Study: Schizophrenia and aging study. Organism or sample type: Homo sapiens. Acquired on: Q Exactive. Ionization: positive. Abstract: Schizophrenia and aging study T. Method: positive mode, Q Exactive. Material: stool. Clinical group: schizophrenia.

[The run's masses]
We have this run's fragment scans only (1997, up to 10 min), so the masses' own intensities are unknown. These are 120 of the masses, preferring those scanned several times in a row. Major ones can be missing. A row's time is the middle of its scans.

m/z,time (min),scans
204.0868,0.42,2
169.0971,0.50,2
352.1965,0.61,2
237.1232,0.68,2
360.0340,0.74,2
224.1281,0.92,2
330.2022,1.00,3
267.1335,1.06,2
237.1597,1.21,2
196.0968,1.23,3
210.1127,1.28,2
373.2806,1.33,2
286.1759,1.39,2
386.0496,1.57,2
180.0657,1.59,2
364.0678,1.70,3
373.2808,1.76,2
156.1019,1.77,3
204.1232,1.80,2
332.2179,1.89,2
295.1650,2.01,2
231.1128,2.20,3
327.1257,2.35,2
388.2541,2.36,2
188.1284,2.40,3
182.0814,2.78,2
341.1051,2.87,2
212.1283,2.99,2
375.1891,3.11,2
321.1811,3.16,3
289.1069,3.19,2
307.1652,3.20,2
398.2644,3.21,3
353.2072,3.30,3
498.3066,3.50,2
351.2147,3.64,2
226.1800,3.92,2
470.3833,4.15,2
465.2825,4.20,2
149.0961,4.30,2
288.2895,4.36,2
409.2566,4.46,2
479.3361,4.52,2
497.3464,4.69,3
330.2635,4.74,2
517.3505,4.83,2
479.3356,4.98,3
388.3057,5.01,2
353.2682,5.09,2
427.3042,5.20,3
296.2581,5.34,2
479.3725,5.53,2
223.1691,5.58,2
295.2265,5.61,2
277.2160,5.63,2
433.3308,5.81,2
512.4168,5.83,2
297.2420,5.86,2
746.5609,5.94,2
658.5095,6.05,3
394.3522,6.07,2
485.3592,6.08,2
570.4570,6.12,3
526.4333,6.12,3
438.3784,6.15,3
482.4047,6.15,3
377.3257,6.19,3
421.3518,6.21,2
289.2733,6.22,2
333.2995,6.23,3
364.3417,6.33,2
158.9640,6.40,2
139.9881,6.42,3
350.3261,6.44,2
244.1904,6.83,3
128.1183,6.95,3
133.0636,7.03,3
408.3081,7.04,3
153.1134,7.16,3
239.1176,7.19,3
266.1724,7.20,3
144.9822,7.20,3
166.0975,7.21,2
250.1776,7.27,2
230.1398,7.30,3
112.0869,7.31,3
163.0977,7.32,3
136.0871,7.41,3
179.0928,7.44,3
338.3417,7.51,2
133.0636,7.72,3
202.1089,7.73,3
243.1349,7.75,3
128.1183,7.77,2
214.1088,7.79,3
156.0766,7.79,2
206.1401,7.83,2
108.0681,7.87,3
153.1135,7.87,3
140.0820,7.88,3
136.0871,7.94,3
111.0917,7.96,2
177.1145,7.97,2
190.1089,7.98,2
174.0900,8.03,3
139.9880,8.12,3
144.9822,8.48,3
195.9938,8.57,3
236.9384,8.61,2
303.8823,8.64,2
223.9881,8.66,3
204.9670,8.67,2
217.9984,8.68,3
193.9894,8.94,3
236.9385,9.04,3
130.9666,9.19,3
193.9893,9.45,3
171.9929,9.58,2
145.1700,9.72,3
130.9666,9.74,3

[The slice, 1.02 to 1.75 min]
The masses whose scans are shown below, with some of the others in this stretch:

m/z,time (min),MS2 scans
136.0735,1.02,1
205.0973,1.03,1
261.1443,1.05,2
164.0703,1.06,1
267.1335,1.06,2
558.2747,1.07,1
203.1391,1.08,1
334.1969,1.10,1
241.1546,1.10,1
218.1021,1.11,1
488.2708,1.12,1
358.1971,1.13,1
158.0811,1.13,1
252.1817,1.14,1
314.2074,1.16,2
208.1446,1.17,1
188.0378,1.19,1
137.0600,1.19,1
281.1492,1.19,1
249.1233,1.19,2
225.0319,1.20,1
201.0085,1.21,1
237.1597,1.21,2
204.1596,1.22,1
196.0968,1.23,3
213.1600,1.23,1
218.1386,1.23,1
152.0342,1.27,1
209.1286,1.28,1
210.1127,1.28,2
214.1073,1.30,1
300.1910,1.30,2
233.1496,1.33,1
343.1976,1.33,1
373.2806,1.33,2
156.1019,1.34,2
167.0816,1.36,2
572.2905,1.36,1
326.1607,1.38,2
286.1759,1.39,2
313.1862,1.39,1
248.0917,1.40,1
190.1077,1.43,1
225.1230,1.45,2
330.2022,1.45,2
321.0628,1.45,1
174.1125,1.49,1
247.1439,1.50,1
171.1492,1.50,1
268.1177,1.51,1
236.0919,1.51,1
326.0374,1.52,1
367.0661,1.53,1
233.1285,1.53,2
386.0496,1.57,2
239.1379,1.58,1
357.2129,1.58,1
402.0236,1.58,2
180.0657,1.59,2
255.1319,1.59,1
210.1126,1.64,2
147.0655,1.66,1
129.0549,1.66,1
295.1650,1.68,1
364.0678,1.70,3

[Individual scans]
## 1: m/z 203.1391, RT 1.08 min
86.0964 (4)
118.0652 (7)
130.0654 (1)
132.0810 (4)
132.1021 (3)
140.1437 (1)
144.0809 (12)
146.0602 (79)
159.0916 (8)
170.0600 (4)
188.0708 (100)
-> Tentative composition C9H19N2O3+. Much of the strong signal is not assigned to this ion.

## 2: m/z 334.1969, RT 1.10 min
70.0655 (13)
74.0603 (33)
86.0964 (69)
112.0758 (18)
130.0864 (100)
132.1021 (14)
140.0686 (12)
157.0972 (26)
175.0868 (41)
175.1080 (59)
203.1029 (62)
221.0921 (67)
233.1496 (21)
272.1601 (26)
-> [M+H]+ of C14H27N3O6; a weak lead is Thr-Thr-Leu, CC(C)CC(NC(=O)C(NC(=O)C(N)C(C)O)C(C)O)C(=O)O or something close to it. (p = 0.51).
Candidates for C14H27N3O6 [M+H]+, with the chance of each: 0.18 Thr-Thr-Leu, CC(C)CC(NC(=O)C(NC(=O)C(N)C(C)O)C(C)O)C(=O)O; 0.07 Thr-Thr-Ile, CCC(C)C(NC(=O)C(NC(=O)C(N)C(C)O)C(C)O)C(=O)O; 0.75 none of these
Peak formulas, by exact mass: m/z 272.1601 C12H22N3O4+ (loss of C2H6O2); m/z 233.1496 C10H21N2O4+ (loss of C4H7NO2); m/z 221.0921 C11H13N2O3+; m/z 203.1029 C8H15N2O4+ (loss of C6H13NO2); m/z 175.1080 C7H15N2O3+ (loss of C7H13NO3); m/z 175.0868 C10H11N2O+; m/z 157.0972 C7H13N2O2+ (loss of C7H15NO4); m/z 132.1021 C6H14NO2+; m/z 130.0864 C6H12NO2+; m/z 112.0758 C6H10NO+; m/z 86.0964 C5H12N+; m/z 74.0603 C3H8NO+; m/z 70.0655 C4H8N+

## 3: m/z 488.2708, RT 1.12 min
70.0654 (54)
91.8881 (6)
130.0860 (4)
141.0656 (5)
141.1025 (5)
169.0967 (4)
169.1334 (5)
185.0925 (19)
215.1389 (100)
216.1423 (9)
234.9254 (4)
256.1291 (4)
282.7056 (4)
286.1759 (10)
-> Small ions: 141.1025 C7H13N2O+, 70.0654 C4H8N+. Tentative formulas, best first: C21H38N5O8+ 0.19.

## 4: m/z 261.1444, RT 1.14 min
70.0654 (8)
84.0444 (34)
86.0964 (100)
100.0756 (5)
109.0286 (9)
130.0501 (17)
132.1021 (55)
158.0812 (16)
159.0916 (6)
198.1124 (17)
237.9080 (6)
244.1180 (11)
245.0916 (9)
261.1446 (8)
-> Tentative: gamma-Glutamylleucine (C11H20N2O5, [M+H]+), OC(CCC(N)C(=O)O)=NC(CC(C)C)C(=O)O, or a close isomer.
Peak formulas, by exact mass: m/z 261.1446 C11H21N2O5+ (precursor); m/z 244.1180 C11H18NO5+ (loss of NH3); m/z 198.1124 C10H16NO3+ (loss of CH5NO2); m/z 132.1021 C6H14NO2+ (loss of C5H7NO3); m/z 130.0501 C5H8NO3+ (loss of C6H13NO2); m/z 86.0964 C5H12N+ (loss of C6H9NO5); m/z 84.0444 C4H6NO+ (loss of C7H15NO4)

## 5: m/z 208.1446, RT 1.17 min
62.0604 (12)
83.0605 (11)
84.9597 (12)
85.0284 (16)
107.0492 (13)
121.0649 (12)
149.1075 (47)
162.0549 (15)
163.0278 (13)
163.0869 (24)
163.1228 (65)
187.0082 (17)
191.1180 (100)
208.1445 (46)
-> Tentative composition C11H18N3O+. (p = 0.69).
Peak formulas, by exact mass: m/z 208.1445 C11H18N3O+ (precursor); m/z 191.1180 C11H15N2O+ (loss of NH3); m/z 163.1228 C10H15N2+ (loss of CH3NO); m/z 163.0869 C9H11N2O+ (loss of C2H7N); m/z 149.1075 C9H13N2+ (loss of C2H5NO); m/z 121.0649 C8H9O+ (loss of C3H9N3); m/z 107.0492 C7H7O+ (loss of C4H11N3); m/z 83.0605 C4H7N2+ (loss of C7H11NO); m/z 62.0604 C2H8NO+ (loss of C9H10N2)

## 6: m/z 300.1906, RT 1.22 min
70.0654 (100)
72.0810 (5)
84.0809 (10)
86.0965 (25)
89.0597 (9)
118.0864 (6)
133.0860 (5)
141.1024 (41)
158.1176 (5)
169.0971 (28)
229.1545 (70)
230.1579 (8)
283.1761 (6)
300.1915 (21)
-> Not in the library, but it fragments like diprotin A (CCC(C)C(N)C(=O)N1CCCC1C(=O)NC(C(=O)O)C(C)CC) offset by -42.0470 = -C3H6. That gives C14H25N3O4 ([M+H]+). The scaffold is a hypothesis.
Peak formulas, by exact mass: m/z 300.1915 C14H26N3O4+ (precursor); m/z 229.1545 C11H21N2O3+ (loss of C3H5NO); m/z 169.0971 C8H13N2O2+ (loss of C6H13NO2); m/z 141.1024 C7H13N2O+ (loss of C7H13NO3); m/z 118.0864 C5H12NO2+ (loss of C9H14N2O2); m/z 86.0965 C5H12N+; m/z 84.0809 C5H10N+; m/z 72.0810 C4H10N+; m/z 70.0654 C4H8N+

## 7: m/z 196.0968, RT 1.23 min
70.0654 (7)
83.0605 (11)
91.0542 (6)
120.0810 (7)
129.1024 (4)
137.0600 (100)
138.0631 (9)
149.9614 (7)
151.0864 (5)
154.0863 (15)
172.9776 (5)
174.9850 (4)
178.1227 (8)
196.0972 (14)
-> C10H13NO3, seen as [M+H]+; assigned to N-Acetyldopamine, CC(=O)NCCc1ccc(O)c(O)c1. (p = 0.95).
Candidates for C10H13NO3 [M+H]+, with the chance of each: 0.95 N-Acetyldopamine, CC(=O)NCCc1ccc(O)c(O)c1; 0.05 none of these
Peak formulas, by exact mass: m/z 196.0972 C10H14NO3+ (precursor); m/z 154.0863 C8H12NO2+ (loss of C2H2O); m/z 137.0600 C8H9O2+ (loss of C2H5NO); m/z 120.0810 C8H10N+ (loss of C2H4O3); m/z 91.0542 C7H7+ benzyl/tropylium; m/z 70.0654 C4H8N+ (loss of C6H6O3)

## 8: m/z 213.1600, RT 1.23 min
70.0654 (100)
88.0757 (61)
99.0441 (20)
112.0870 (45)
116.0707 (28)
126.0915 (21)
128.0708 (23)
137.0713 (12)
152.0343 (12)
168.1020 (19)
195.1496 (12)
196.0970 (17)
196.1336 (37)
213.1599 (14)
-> Tentative composition C11H21N2O2+. (p = 0.80).
Peak formulas, by exact mass: m/z 213.1599 C11H21N2O2+ (precursor); m/z 196.1336 C11H18NO2+ (loss of NH3); m/z 195.1496 C11H19N2O+ (loss of H2O); m/z 168.1020 C9H14NO2+ (loss of C2H7N); m/z 128.0708 C6H10NO2+ (loss of C5H11N); m/z 126.0915 C7H12NO+ (loss of C4H9NO); m/z 116.0707 C5H10NO2+ (loss of C6H11N); m/z 99.0441 C5H7O2+ (loss of C6H14N2); m/z 88.0757 C4H10NO+ (loss of C7H11NO); m/z 70.0654 C4H8N+ (loss of C7H13NO2)

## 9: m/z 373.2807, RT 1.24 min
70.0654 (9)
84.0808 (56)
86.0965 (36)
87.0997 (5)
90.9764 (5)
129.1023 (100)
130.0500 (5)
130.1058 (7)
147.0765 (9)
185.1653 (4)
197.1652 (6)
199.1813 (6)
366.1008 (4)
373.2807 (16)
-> [M+H]+ of C18H36N4O4; a weak lead is Lys-Ile-Leu, CCC(C)C(NC(=O)C(N)CCCCN)C(=O)NC(CC(C)C)C(=O)O or something close to it. (p = 0.52). Class: Polypeptides.
Peak formulas, by exact mass: m/z 373.2807 C18H37N4O4+ (precursor); m/z 199.1813 C11H23N2O+ (loss of C7H14N2O3); m/z 197.1652 C11H21N2O+ (loss of C7H16N2O3); m/z 185.1653 C10H21N2O+ (loss of C8H16N2O3); m/z 147.0765 C5H11N2O3+; m/z 130.0500 C5H8NO3+; m/z 129.1023 C6H13N2O+; m/z 86.0965 C5H12N+; m/z 84.0808 C5H10N+; m/z 70.0654 C4H8N+

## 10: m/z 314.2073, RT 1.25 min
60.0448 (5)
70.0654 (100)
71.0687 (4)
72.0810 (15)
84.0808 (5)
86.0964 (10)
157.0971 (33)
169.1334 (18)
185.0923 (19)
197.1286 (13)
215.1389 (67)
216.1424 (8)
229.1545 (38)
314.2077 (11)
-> Likely formula C15H27N3O4 ([M+H]+, ion C15H28N3O4+). (p = 0.93).
Peak formulas, by exact mass: m/z 314.2077 C15H28N3O4+ (precursor); m/z 229.1545 C11H21N2O3+ (loss of C4H7NO); m/z 215.1389 C10H19N2O3+ (loss of C5H9NO); m/z 197.1286 C10H17N2O2+ (loss of C5H11NO2); m/z 185.0923 C8H13N2O3+ (loss of C7H15NO); m/z 169.1334 C9H17N2O+ (loss of C6H11NO3); m/z 157.0971 C7H13N2O2+ (loss of C8H15NO2); m/z 86.0964 C5H12N+; m/z 84.0808 C5H10N+; m/z 72.0810 C4H10N+; m/z 70.0654 C4H8N+; m/z 60.0448 C2H6NO+

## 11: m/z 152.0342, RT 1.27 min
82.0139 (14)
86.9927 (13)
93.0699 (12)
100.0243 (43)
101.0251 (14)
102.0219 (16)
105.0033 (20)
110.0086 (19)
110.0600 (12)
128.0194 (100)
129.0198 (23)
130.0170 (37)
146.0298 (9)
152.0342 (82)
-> Not annotated.

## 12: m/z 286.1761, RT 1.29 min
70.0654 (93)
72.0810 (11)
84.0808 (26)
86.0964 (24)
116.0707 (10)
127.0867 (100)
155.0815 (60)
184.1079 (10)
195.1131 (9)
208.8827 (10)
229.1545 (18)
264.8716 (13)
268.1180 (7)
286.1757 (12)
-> Likely formula C13H23N3O4 ([M+H]+, ion C13H24N3O4+). (p = 0.96).
Candidates for C13H23N3O4 [M+H]+, with the chance of each: 0.15 Gly-Pro-Ile, CCC(C)C(NC(=O)C1CCCN1C(=O)CN)C(=O)O; 0.10 Gly-Pro-Leu, CC(C)CC(NC(=O)C1CCCN1C(=O)CN)C(=O)O; 0.75 none of these
Peak formulas, by exact mass: m/z 286.1757 C13H24N3O4+ (precursor); m/z 229.1545 C11H21N2O3+ (loss of C2H3NO); m/z 195.1131 C10H15N2O2+ (loss of C3H9NO2); m/z 184.1079 C8H14N3O2+ (loss of C5H10O2); m/z 155.0815 C7H11N2O2+ (loss of C6H13NO2); m/z 127.0867 C6H11N2O+ (loss of C7H13NO3); m/z 116.0707 C5H10NO2+ (loss of C8H14N2O2); m/z 86.0964 C5H12N+; m/z 84.0808 C5H10N+; m/z 72.0810 C4H10N+; m/z 70.0654 C4H8N+

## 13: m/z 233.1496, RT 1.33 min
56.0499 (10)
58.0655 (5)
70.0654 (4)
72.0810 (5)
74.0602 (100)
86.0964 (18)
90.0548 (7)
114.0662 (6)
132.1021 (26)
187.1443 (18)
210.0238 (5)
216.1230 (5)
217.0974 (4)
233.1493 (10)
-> Likely formula C10H20N2O4 ([M+H]+, ion C10H21N2O4+). (p = 0.95). Class: Carboxylic acids and derivatives.
Peak formulas, by exact mass: m/z 233.1493 C10H21N2O4+ (precursor); m/z 216.1230 C10H18NO4+ (loss of NH3); m/z 187.1443 C9H19N2O2+ (loss of CH2O2); m/z 132.1021 C6H14NO2+ (loss of C4H7NO2); m/z 90.0548 C3H8NO2+ (loss of C7H13NO2); m/z 86.0964 C5H12N+ (loss of C5H9NO4); m/z 74.0602 C3H8NO+ (loss of C7H13NO3); m/z 72.0810 C4H10N+ (loss of C6H11NO4); m/z 58.0655 C3H8N+ (loss of C7H13NO4); m/z 56.0499 C3H6N+ (loss of C7H15NO4)

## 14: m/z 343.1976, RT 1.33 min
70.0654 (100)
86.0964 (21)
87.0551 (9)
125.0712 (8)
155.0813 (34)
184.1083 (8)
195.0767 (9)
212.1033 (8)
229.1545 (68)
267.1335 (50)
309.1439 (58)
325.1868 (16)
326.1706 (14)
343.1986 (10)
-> [M+H]+ of C15H26N4O5; a weak lead is Asn-Pro-Ile, CCC(C)C(NC(=O)C1CCCN1C(=O)C(N)CC(N)=O)C(=O)O or something close to it. (p = 0.52).
Candidates for C15H26N4O5 [M+H]+, with the chance of each: 0.14 Asn-Pro-Ile, CCC(C)C(NC(=O)C1CCCN1C(=O)C(N)CC(N)=O)C(=O)O; 0.08 Asn-Pro-Leu, CC(C)CC(NC(=O)C1CCCN1C(=O)C(N)CC(N)=O)C(=O)O; 0.78 none of these
Peak formulas, by exact mass: m/z 343.1986 C15H27N4O5+ (precursor); m/z 326.1706 C15H24N3O5+ (loss of NH3); m/z 325.1868 C15H25N4O4+ (loss of H2O); m/z 267.1335 C13H19N2O4+ (loss of C2H8N2O); m/z 229.1545 C11H21N2O3+ (loss of C4H6N2O2); m/z 212.1033 C9H14N3O3+ (loss of C6H13NO2); m/z 195.0767 C9H11N2O3+ (loss of C6H16N2O2); m/z 184.1083 C8H14N3O2+ (loss of C7H13NO3); m/z 155.0813 C7H11N2O2+ (loss of C8H16N2O3); m/z 125.0712 C6H9N2O+; m/z 87.0551 C3H7N2O+; m/z 86.0964 C5H12N+; m/z 70.0654 C4H8N+

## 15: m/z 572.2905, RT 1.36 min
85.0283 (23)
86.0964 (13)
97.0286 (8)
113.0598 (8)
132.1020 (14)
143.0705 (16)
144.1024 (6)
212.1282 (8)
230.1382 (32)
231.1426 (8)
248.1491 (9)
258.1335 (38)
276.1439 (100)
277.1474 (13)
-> Likely formula C24H45NO14 ([M+H]+, ion C24H46NO14+). (p = 0.72).
Peak formulas, by exact mass: m/z 276.1439 C12H22NO6+; m/z 258.1335 C12H20NO5+; m/z 248.1491 C11H22NO5+; m/z 230.1382 C11H20NO4+; m/z 212.1282 C11H18NO3+; m/z 144.1024 C7H14NO2+; m/z 143.0705 C7H11O3+; m/z 132.1020 C6H14NO2+; m/z 113.0598 C6H9O2+; m/z 97.0286 C5H5O2+; m/z 86.0964 C5H12N+; m/z 85.0283 C4H5O2+

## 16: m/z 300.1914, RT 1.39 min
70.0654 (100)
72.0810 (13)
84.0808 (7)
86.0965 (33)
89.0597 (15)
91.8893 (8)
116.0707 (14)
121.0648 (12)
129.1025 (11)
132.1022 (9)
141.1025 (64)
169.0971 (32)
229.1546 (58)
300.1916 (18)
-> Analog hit: diprotin A | CCC(C)C(N)C(=O)N1CCCC1C(=O)NC(C(=O)O)C(C)CC | [M+H]+ | delta -42.0470 | -C3H6. So [M+H]+ of C14H25N3O4. Treat the relationship as a lead only.
Peak formulas, by exact mass: m/z 300.1916 C14H26N3O4+ (precursor); m/z 229.1546 C11H21N2O3+ (loss of C3H5NO); m/z 169.0971 C8H13N2O2+ (loss of C6H13NO2); m/z 141.1025 C7H13N2O+ (loss of C7H13NO3); m/z 132.1022 C6H14NO2+ (loss of C8H12N2O2); m/z 129.1025 C6H13N2O+ (loss of C8H13NO3); m/z 116.0707 C5H10NO2+ (loss of C9H16N2O2); m/z 86.0965 C5H12N+; m/z 84.0808 C5H10N+; m/z 72.0810 C4H10N+; m/z 70.0654 C4H8N+

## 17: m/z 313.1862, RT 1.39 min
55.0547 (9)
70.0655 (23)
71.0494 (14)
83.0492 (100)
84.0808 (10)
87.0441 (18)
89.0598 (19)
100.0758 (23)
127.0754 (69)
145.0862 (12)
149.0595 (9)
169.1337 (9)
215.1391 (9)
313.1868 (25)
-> Small ions: 169.1337 C9H17N2O+, 100.0758 C5H10NO+, 89.0598 C4H9O2+, 87.0441 C4H7O2+, 84.0808 C5H10N+, 83.0492 C5H7O+, 71.0494 C4H7O+, 70.0655 C4H8N+, 55.0547 C4H7+. Tentative formulas, best first: C14H25N4O4+ 0.13.

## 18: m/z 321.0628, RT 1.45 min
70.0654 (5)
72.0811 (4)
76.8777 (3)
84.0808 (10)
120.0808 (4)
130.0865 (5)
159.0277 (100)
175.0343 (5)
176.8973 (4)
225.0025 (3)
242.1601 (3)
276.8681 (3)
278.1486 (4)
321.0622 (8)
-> [M+Na]+ of C11H14N4O4S; best candidate, uncertain: 5'-Methylthioinosine, CSCC1OC(n2cnc3c(=O)[nH]cnc32)C(O)C1O. (p = 0.53).
Candidates for C11H14N4O4S [M+Na]+, with the chance of each: 0.53 5'-Methylthioinosine, CSCC1OC(n2cnc3c(=O)[nH]cnc32)C(O)C1O; 0.05 CC1(n2cnc3c(=O)[nH]cnc32)OC(CO)C(O)C1S; 0.04 CSC1OC(Cn2cnc3c(=O)[nH]cnc32)C(O)C1O; 0.38 none of these
Peak formulas, by exact mass: m/z 321.0622 C11H14N4NaO4S+ (precursor); m/z 159.0277 C5H4N4NaO+ (loss of C6H10O3S); m/z 130.0865 C6H12NO2+ (loss of C5H2N3NaO2S); m/z 84.0808 C5H10N+; m/z 72.0811 C4H10N+; m/z 70.0654 C4H8N+

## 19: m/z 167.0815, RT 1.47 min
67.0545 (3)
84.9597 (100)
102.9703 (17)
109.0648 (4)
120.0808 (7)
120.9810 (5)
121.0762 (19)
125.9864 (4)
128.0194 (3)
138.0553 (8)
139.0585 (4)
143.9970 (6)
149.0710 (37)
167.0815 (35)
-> Likely formula C8H10N2O2 ([M+H]+, ion C8H11N2O2+). Much of the strong signal is not assigned to this ion.

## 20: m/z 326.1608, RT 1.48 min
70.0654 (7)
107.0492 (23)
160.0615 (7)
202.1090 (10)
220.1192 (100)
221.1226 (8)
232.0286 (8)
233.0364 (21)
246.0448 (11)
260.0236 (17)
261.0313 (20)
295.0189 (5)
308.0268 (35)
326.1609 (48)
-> Tentative composition C17H20N5O2+. (p = 0.57).
Candidates for C17H19N5O2 [M+H]+, with the chance of each: 0.11 Oc1ccccc1CN1CCC(n2nnc3cccnc32)C(O)C1 (in silico); 0.89 none of these
Peak formulas, by exact mass: m/z 326.1609 C17H20N5O2+ (precursor); m/z 220.1192 C10H14N5O+ (loss of C7H6O); m/z 202.1090 C10H12N5+ (loss of C7H8O2); m/z 160.0615 C7H6N5+ (loss of C10H14O2); m/z 107.0492 C7H7O+; m/z 70.0654 C4H8N+

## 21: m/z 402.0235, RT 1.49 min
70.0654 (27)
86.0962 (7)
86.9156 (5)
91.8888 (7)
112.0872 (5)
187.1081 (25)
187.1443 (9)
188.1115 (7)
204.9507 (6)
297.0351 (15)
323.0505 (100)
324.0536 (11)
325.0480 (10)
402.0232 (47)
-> [M+K]+ of C10H17N7O2S3; best candidate, uncertain: CC1N=C(CCSCc2csc(N=C(N)N)n2)NS(=O)(=O)N1. This ion alone may not settle the call. (p = 0.51).
Peak formulas, by exact mass: m/z 402.0232 C10H17KN7O2S3+ (precursor); m/z 323.0505 C10H16KN6S2+ (loss of HNO2S); m/z 297.0351 C8H14KN6S2+ (loss of C2H3NO2S); m/z 204.9507 C3H6KN2O2S2+ (loss of C7H11N5S); m/z 112.0872 C5H10N3+; m/z 86.0962 C5H12N+; m/z 70.0654 C4H8N+

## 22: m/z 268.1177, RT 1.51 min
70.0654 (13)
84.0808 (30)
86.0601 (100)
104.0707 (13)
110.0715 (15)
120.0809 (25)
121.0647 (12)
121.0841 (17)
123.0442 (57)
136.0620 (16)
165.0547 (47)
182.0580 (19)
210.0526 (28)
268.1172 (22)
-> Likely formula C13H17NO5 ([M+H]+, ion C13H18NO5+). (p = 0.77). Class: Carboxylic acids and derivatives.
Peak formulas, by exact mass: m/z 268.1172 C13H18NO5+ (precursor); m/z 210.0526 C10H10O5+•; m/z 182.0580 C9H10O4+•; m/z 165.0547 C9H9O3+ (loss of C4H9NO2); m/z 123.0442 C7H7O2+ (loss of C6H11NO3); m/z 121.0647 C8H9O+ (loss of C5H9NO4); m/z 120.0809 C8H10N+ (loss of C5H8O5); m/z 104.0707 C4H10NO2+ (loss of C9H8O3); m/z 86.0601 C4H8NO+ (loss of C9H10O4); m/z 84.0808 C5H10N+ (loss of C8H8O5); m/z 70.0654 C4H8N+ (loss of C9H10O5)

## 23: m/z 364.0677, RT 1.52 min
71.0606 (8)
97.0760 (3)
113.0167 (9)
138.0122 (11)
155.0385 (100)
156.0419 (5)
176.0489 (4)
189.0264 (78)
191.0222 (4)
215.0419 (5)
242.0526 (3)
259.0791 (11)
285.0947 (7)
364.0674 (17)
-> [M+H]+ of C10H17N7O2S3; best candidate, uncertain: CC1N=C(CCSCc2csc(N=C(N)N)n2)NS(=O)(=O)N1. (p = 0.64). Class: Azoles.
Candidates for C10H17N7O2S3 [M+H]+, with the chance of each: 0.64 CC1N=C(CCSCc2csc(N=C(N)N)n2)NS(=O)(=O)N1; 0.36 none of these
Peak formulas, by exact mass: m/z 364.0674 C10H18N7O2S3+ (precursor); m/z 285.0947 C10H17N6S2+ (loss of HNO2S); m/z 259.0791 C8H15N6S2+ (loss of C2H3NO2S); m/z 215.0419 C7H11N4S2+ (loss of C3H7N3O2S); m/z 189.0264 C5H9N4S2+ (loss of C5H9N3O2S); m/z 155.0385 C5H7N4S+; m/z 138.0122 C5H4N3S+; m/z 113.0167 C4H5N2S+; m/z 71.0606 C3H7N2+

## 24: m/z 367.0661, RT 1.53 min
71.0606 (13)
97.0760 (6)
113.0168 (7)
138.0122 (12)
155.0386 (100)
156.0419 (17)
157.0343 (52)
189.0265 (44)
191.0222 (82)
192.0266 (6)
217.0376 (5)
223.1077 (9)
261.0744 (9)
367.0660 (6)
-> Small ions: 97.0760 C5H9N2+, 71.0606 C3H7N2+.

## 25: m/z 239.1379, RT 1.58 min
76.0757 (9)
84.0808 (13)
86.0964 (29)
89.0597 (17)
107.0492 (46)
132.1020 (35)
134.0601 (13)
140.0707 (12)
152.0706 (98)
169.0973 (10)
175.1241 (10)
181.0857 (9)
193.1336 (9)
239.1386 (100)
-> Likely formula C12H18N2O3 ([M+H]+, ion C12H19N2O3+). This scan alone may not settle the call. (p = 0.83).
Peak formulas, by exact mass: m/z 239.1386 C12H19N2O3+ (precursor); m/z 193.1336 C11H17N2O+ (loss of CH2O2); m/z 181.0857 C10H13O3+ (loss of C2H6N2); m/z 169.0973 C8H13N2O2+ (loss of C4H6O); m/z 152.0706 C8H10NO2+ (loss of C4H9NO); m/z 140.0707 C7H10NO2+ (loss of C5H9NO); m/z 134.0601 C8H8NO+ (loss of C4H11NO2); m/z 132.1020 C6H14NO2+ (loss of C6H5NO); m/z 107.0492 C7H7O+ (loss of C5H12N2O2); m/z 86.0964 C5H12N+ (loss of C7H7NO3); m/z 84.0808 C5H10N+ (loss of C7H9NO3); m/z 76.0757 C3H10NO+ (loss of C9H9NO2)

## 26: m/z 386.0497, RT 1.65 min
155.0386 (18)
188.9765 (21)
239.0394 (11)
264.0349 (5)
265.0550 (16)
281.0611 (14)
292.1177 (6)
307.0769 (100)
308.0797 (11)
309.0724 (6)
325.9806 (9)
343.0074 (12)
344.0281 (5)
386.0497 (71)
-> Comes out with scan 21, and the two masses fit one molecule, C10H17N7O2S3, as [M+K]+ there and [M+Na]+ here. That would make the ion C10H17N7NaO2S3+.
Candidates for C10H17N7O2S3 [M+Na]+, with the chance of each: 0.32 CC1N=C(CCSCc2csc(N=C(N)N)n2)NS(=O)(=O)N1; 0.68 none of these
Peak formulas, by exact mass: m/z 386.0497 C10H17N7NaO2S3+ (precursor); m/z 344.0281 C9H15N5NaO2S3+ (loss of CH2N2); m/z 343.0074 C8H12N6NaO2S3+ (loss of C2H5N); m/z 325.9806 C8H9N5NaO2S3+ (loss of C2H8N2); m/z 307.0769 C10H16N6NaS2+ (loss of HNO2S); m/z 281.0611 C8H14N6NaS2+ (loss of C2H3NO2S); m/z 265.0550 C9H14N4NaS2+ (loss of CH3N3O2S); m/z 264.0349 C8H11N5NaS2+ (loss of C2H6N2O2S); m/z 239.0394 C7H12N4NaS2+ (loss of C3H5N3O2S); m/z 188.9765 C3H6N2NaO2S2+ (loss of C7H11N5S); m/z 155.0386 C5H7N4S+

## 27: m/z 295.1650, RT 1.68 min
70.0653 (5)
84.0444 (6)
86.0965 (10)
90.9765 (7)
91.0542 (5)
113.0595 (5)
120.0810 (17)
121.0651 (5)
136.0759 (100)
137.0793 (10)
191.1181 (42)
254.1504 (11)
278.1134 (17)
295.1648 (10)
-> Tentative: H-Tyr-Leu-OH (C15H22N2O4, [M+H]+), C(=O)(O)C(CC(C)C)NC(=O)C(N)Cc1ccc(O)cc1, or a close isomer.
Peak formulas, by exact mass: m/z 295.1648 C15H23N2O4+ (precursor); m/z 136.0759 C8H10NO+ (loss of C7H13NO3); m/z 121.0651 C8H9O+ (loss of C7H14N2O3); m/z 120.0810 C8H10N+ (loss of C7H13NO4); m/z 91.0542 C7H7+; m/z 86.0965 C5H12N+; m/z 84.0444 C4H6NO+; m/z 70.0653 C4H8N+

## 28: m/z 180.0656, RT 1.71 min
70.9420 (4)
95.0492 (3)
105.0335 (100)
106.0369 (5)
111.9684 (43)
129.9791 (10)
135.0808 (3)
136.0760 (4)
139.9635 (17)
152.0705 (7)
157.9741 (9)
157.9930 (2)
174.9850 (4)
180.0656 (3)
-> Composition C9H10NO3+; not identified further. (p = 1.00). Class: Benzene and substituted derivatives.
Peak formulas, by exact mass: m/z 180.0656 C9H10NO3+ (precursor); m/z 152.0705 C8H10NO2+ (loss of CO); m/z 105.0335 C7H5O+ (loss of C2H5NO2)

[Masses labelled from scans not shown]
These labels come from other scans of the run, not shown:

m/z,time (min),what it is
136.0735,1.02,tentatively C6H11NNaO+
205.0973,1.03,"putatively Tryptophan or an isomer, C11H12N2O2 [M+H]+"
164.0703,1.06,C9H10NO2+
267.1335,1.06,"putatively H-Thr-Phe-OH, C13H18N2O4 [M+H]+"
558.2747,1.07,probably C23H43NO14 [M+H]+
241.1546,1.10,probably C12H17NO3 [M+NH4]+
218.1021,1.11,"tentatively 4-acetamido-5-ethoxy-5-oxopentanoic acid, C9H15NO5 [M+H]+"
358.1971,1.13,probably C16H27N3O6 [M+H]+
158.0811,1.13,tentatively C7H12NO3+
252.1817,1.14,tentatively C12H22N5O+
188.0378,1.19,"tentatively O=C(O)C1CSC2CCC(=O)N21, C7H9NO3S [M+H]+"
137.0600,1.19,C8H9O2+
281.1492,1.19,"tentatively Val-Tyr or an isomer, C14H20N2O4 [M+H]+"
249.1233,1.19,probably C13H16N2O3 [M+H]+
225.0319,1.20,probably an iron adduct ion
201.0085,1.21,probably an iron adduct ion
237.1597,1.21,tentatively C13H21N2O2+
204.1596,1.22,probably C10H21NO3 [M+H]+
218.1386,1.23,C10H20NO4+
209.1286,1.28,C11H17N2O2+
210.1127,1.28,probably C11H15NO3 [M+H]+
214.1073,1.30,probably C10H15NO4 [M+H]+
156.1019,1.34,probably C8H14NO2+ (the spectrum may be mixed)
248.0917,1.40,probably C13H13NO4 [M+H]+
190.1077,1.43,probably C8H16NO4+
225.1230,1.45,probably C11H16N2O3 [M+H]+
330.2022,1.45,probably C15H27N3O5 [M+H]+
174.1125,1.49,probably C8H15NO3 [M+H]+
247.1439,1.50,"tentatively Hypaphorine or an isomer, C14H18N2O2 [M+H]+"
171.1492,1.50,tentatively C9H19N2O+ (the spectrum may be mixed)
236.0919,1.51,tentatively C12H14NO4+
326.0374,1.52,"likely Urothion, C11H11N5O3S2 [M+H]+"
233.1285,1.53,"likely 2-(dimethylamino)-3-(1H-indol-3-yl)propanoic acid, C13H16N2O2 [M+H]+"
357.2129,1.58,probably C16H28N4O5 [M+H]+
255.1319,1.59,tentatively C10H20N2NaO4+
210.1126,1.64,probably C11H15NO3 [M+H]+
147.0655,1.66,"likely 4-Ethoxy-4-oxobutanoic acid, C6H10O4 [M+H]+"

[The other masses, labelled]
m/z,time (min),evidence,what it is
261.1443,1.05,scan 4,"tentatively gamma-Glutamylleucine or an isomer, C11H20N2O5 [M+H]+"
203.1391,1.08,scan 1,tentatively C9H19N2O3+ (the spectrum may be mixed)
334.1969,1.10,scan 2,"tentatively Thr-Thr-Leu or an isomer, C14H27N3O6 [M+H]+"
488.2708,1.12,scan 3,unknown
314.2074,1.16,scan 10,probably C15H27N3O4 [M+H]+
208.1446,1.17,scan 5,tentatively C11H18N3O+
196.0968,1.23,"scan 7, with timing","N-Acetyldopamine, C10H13NO3 [M+H]+, though it may just be [M+H-H2O]+ of the molecule that gives 214.1073 (C10H15NO4)"
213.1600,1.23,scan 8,tentatively C11H21N2O2+
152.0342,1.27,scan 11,unknown
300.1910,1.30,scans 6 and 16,probably C14H25N3O4 [M+H]+
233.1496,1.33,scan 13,probably C10H20N2O4 [M+H]+
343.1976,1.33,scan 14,"tentatively Asn-Pro-Ile or an isomer, C15H26N4O5 [M+H]+"
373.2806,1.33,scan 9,"tentatively Lys-Ile-Leu or an isomer, C18H36N4O4 [M+H]+"
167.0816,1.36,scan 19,probably C8H10N2O2 [M+H]+ (the spectrum may be mixed)
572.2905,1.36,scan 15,probably C24H45NO14 [M+H]+
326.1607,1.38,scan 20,tentatively C17H20N5O2+
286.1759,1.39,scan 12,probably C13H23N3O4 [M+H]+
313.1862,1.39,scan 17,unknown
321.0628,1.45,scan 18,"tentatively 5'-Methylthioinosine, C11H14N4O4S [M+Na]+"
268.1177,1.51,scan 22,probably C13H17NO5 [M+H]+
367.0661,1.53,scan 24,unknown
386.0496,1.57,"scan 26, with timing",probably [M+Na]+ of the molecule that gives 402.0236 (tentatively CC1N=C(CCSCc2csc(N=C(N)N)n2)NS(=O)(=O)N1)
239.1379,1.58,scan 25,probably C12H18N2O3 [M+H]+
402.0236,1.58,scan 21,"tentatively CC1N=C(CCSCc2csc(N=C(N)N)n2)NS(=O)(=O)N1, C10H17N7O2S3 [M+K]+"
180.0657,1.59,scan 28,C9H10NO3+
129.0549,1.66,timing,probably [M+H-H2O]+ of the molecule that gives 147.0655 (likely 4-Ethoxy-4-oxobutanoic acid)
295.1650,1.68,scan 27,"tentatively H-Tyr-Leu-OH or an isomer, C15H22N2O4 [M+H]+"
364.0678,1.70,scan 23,"tentatively CC1N=C(CCSCc2csc(N=C(N)N)n2)NS(=O)(=O)N1, C10H17N7O2S3 [M+H]+"

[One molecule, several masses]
- At 1.58 min, 2 masses probably come from one molecule, tentatively CC1N=C(CCSCc2csc(N=C(N)N)n2)NS(=O)(=O)N1 (C10H17N7O2S3): 402.0236 [M+K]+ and 386.0496 [M+Na]+.
- At 1.66 min, 2 masses probably come from one molecule, likely 4-Ethoxy-4-oxobutanoic acid (C6H10O4): 147.0655 [M+H]+ and 129.0549 [M+H-H2O]+.